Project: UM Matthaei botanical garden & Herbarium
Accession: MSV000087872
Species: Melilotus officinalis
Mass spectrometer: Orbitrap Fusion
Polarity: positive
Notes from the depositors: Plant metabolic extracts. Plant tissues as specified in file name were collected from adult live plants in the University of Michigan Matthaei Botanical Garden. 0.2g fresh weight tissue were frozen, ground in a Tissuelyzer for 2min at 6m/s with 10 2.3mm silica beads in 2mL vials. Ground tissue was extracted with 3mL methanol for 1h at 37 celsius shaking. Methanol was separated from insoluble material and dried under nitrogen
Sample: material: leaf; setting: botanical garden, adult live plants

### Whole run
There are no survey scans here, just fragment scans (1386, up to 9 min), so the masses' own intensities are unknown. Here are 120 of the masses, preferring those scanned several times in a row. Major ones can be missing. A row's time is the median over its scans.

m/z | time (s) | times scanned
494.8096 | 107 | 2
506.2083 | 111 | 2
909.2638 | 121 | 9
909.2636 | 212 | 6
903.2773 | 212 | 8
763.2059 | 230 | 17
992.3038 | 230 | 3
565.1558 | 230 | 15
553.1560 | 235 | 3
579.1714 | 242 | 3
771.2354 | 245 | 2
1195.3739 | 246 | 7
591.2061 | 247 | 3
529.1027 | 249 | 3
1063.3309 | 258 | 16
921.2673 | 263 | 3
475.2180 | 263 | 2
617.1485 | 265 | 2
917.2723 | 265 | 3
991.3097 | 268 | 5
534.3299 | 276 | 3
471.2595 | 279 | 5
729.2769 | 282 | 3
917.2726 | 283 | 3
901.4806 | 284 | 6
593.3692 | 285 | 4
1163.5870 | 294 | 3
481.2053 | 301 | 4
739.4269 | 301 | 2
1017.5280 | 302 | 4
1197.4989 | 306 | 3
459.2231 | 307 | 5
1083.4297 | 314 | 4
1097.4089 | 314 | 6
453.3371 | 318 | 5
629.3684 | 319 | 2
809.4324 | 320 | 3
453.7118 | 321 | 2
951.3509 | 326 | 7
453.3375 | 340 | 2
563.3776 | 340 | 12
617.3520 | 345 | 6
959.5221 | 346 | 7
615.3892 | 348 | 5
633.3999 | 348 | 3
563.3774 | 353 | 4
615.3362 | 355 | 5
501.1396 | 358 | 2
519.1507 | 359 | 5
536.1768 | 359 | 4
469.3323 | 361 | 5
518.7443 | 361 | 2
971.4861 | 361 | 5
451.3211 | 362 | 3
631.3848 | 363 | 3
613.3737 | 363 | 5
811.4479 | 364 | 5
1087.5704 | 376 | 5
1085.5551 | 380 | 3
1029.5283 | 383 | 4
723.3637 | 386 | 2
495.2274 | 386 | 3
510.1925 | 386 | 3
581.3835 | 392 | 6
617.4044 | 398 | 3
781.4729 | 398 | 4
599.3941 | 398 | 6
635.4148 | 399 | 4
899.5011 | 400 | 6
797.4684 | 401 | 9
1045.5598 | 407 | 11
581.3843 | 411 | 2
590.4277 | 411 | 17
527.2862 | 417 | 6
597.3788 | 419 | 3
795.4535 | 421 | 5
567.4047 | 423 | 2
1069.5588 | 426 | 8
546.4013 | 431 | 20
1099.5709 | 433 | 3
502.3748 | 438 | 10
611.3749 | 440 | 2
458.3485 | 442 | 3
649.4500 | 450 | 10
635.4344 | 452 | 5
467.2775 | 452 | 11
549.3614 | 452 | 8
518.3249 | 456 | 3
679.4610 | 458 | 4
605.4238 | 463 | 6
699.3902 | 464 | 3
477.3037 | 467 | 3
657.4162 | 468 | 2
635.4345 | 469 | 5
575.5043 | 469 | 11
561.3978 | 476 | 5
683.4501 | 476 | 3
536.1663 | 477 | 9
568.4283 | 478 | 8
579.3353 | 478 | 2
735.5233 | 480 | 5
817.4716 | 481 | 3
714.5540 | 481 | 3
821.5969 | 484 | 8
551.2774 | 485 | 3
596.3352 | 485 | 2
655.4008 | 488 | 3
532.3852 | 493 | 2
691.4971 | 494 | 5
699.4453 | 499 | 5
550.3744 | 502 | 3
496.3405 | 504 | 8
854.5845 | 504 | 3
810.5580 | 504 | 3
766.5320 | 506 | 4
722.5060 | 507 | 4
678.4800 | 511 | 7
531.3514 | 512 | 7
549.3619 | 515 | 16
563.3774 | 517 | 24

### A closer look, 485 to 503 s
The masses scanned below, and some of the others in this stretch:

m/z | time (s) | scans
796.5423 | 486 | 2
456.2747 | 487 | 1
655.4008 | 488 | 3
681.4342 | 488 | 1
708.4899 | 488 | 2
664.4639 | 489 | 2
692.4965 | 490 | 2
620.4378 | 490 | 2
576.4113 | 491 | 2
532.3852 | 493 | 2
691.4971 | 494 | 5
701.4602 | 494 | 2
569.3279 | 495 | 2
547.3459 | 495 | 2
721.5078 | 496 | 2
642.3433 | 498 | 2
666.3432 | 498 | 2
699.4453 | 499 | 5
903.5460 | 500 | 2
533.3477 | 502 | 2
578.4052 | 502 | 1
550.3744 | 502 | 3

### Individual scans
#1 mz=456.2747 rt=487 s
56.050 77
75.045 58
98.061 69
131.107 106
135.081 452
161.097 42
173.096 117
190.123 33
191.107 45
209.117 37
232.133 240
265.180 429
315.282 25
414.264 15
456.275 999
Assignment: Likely formula C27H37NO5 ([M+H]+, ion C27H38NO5+). Estimated probability 0.87. Likely class: Benzene and substituted derivatives.
Annotated peaks: m/z 456.275 C27H38NO5+ precursor | m/z 265.180 C16H25O3+ | m/z 232.133 C14H18NO2+ | m/z 209.117 C12H17O3+ | m/z 191.107 C12H15O2+ | m/z 190.123 C12H16NO+ | m/z 173.096 C12H13O+ | m/z 161.097 C11H13O+ | m/z 135.081 C9H11O+ | m/z 131.107 C7H15O2+ | m/z 98.061 C5H8NO+ | m/z 75.045 C3H7O2+ | m/z 56.050 C3H6N+

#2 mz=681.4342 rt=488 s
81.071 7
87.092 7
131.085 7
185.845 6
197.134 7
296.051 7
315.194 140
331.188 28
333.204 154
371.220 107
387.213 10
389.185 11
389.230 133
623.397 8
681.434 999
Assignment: Ion formula probably C39H62NaO8+. Estimated probability 0.73.
Annotated peaks: m/z 681.434 C39H62NaO8+ precursor | m/z 389.230 C21H34NaO5+ | m/z 371.220 C21H32NaO4+ | m/z 333.204 C18H30NaO4+ | m/z 315.194 C18H28NaO3+ | m/z 131.085 C10H11+ | m/z 81.071 C6H9+

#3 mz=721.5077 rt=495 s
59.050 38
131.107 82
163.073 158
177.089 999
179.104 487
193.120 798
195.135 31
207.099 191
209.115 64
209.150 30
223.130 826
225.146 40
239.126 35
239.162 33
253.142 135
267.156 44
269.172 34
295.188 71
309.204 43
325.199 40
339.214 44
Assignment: By mass alone: 131.107 C7H15O2+.

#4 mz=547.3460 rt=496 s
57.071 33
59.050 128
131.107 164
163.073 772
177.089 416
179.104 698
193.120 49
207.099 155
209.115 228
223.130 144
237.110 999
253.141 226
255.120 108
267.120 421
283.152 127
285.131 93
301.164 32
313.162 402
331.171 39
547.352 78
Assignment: By mass alone: 131.107 C7H15O2+. Formula candidates: C26H52NaO10+, score 0.27.

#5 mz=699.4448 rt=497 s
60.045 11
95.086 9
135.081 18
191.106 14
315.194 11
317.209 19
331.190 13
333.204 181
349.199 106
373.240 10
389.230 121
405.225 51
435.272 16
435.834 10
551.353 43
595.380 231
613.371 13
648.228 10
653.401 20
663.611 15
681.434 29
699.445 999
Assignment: Ion formula probably C39H64NaO9+. Estimated probability 0.65.
Annotated peaks: m/z 699.445 C39H64NaO9+ precursor | m/z 681.434 C39H62NaO8+ (loss of H2O) | m/z 613.371 C34H54NaO8+ (loss of C5H10O) | m/z 435.272 C23H40NaO6+ | m/z 405.225 C21H34NaO6+ | m/z 389.230 C21H34NaO5+ | m/z 349.199 C18H30NaO5+ | m/z 333.204 C18H30NaO4+ | m/z 331.190 C18H28NaO4+ | m/z 317.209 C18H30NaO3+ | m/z 315.194 C18H28NaO3+ | m/z 191.106 C12H15O2+ | m/z 135.081 C9H11O+ | m/z 95.086 C7H11+

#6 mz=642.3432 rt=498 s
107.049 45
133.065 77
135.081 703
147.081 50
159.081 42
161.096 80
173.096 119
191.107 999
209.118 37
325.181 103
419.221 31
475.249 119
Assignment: [M+NH4]+ of C39H44O7, probably CC(C)(c1ccc(OCC(O)COc2ccc(C(C)(C)c3ccc(OCC4CO4)cc3)cc2)cc1)c1ccc(OCC2CO2)cc1. Estimated probability 0.70. Likely class: Benzene and substituted derivatives.
Candidates for C39H44O7 [M+NH4]+, with the chance of each: CC(C)(c1ccc(OCC(O)COc2ccc(C(C)(C)c3ccc(OCC4CO4)cc3)cc2)cc1)c1ccc(OCC2CO2)cc1: 70% | none of these: 30%
Annotated peaks: m/z 475.249 C30H35O5+ | m/z 325.181 C21H25O3+ | m/z 191.107 C12H15O2+ (piece *C(C)(C)c1ccc(OCC2CO2)cc1) | m/z 173.096 C12H13O+ | m/z 161.096 C11H13O+ | m/z 159.081 C11H11O+ | m/z 147.081 C10H11O+ | m/z 135.081 C9H11O+ | m/z 133.065 C9H9O+ | m/z 107.049 C7H7O+

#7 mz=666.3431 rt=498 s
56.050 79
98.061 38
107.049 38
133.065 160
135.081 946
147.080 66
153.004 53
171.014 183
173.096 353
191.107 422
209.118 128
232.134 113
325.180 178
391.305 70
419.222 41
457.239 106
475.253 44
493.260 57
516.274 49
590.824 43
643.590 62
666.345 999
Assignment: Ion formula probably C41H48NO7+. Estimated probability 0.68.
Annotated peaks: m/z 666.345 C41H48NO7+ precursor | m/z 516.274 C32H38NO5+ | m/z 493.260 C30H37O6+ | m/z 457.239 C30H33O4+ | m/z 419.222 C27H31O4+ | m/z 325.180 C21H25O3+ | m/z 232.134 C14H18NO2+ | m/z 209.118 C12H17O3+ | m/z 191.107 C12H15O2+ | m/z 173.096 C12H13O+ | m/z 147.080 C10H11O+ | m/z 135.081 C9H11O+ | m/z 133.065 C9H9O+ | m/z 107.049 C7H7O+ | m/z 98.061 C5H8NO+ | m/z 56.050 C3H6N+

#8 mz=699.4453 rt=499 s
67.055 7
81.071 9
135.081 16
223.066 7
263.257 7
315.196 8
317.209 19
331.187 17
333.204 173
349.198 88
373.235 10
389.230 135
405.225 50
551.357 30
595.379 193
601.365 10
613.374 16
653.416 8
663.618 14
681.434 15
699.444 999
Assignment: Ion formula probably C39H64NaO9+. Estimated probability 0.65.
Annotated peaks: m/z 699.444 C39H64NaO9+ precursor | m/z 681.434 C39H62NaO8+ (loss of H2O) | m/z 551.357 C29H52NaO8+ | m/z 405.225 C21H34NaO6+ | m/z 389.230 C21H34NaO5+ | m/z 373.235 C21H34NaO4+ | m/z 349.198 C18H30NaO5+ | m/z 333.204 C18H30NaO4+ | m/z 317.209 C18H30NaO3+ | m/z 315.196 C20H27O3+ | m/z 135.081 C9H11O+ | m/z 81.071 C6H9+

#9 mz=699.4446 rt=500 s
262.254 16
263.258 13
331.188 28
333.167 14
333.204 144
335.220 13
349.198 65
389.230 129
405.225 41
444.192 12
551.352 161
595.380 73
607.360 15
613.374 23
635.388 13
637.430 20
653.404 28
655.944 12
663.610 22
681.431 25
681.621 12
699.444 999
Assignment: Ion formula probably C39H64NaO9+. Estimated probability 0.65.
Annotated peaks: m/z 699.444 C39H64NaO9+ precursor | m/z 653.404 C37H58NaO8+ (loss of C2H6O) | m/z 405.225 C21H34NaO6+ | m/z 389.230 C21H34NaO5+ | m/z 349.198 C18H30NaO5+ | m/z 335.220 C18H32NaO4+ | m/z 333.204 C18H30NaO4+ | m/z 331.188 C18H28NaO4+

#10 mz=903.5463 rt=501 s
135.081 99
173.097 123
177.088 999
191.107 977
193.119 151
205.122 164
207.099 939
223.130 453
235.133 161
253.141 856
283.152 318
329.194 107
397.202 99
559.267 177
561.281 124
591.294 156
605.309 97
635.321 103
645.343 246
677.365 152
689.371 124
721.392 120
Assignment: By mass alone: 135.081 C9H11O+.

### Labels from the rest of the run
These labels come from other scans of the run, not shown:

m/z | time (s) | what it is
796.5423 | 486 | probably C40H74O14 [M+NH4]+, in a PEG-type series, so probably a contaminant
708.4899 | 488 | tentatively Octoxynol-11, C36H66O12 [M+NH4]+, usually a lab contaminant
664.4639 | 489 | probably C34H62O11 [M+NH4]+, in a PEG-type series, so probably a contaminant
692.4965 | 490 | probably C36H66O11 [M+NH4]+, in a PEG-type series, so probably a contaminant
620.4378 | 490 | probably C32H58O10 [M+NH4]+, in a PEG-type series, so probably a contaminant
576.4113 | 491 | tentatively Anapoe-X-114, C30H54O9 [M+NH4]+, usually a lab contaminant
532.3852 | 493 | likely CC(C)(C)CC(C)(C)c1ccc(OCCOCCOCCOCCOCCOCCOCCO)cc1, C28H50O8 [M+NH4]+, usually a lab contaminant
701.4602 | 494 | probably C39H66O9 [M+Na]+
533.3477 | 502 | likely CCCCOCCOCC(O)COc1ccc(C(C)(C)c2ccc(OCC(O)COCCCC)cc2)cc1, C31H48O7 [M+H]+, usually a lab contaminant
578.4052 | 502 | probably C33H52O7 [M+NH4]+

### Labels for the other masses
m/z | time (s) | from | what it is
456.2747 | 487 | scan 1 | probably C27H37NO5 [M+H]+
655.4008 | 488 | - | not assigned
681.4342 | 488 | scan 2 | tentatively C39H62NaO8+
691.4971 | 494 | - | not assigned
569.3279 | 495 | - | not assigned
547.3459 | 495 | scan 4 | not assigned
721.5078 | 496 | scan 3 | not assigned
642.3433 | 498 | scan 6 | likely CC(C)(c1ccc(OCC(O)COc2ccc(C(C)(C)c3ccc(OCC4CO4)cc3)cc2)cc1)c1ccc(OCC2CO2)cc1, C39H44O7 [M+NH4]+, usually a lab contaminant
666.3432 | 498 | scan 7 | tentatively C41H48NO7+
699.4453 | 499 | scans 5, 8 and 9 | tentatively C39H64NaO9+
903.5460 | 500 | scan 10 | not assigned
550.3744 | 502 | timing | probably [M+NH4]+ of the molecule that gives 533.3477 (C31H48O7), usually a lab contaminant

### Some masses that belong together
- At 502 s, 2 masses probably come from one molecule, likely CCCCOCCOCC(O)COc1ccc(C(C)(C)c2ccc(OCC(O)COCCCC)cc2)cc1 (C31H48O7), usually a lab contaminant: 533.3477 [M+H]+ and 550.3744 [M+NH4]+.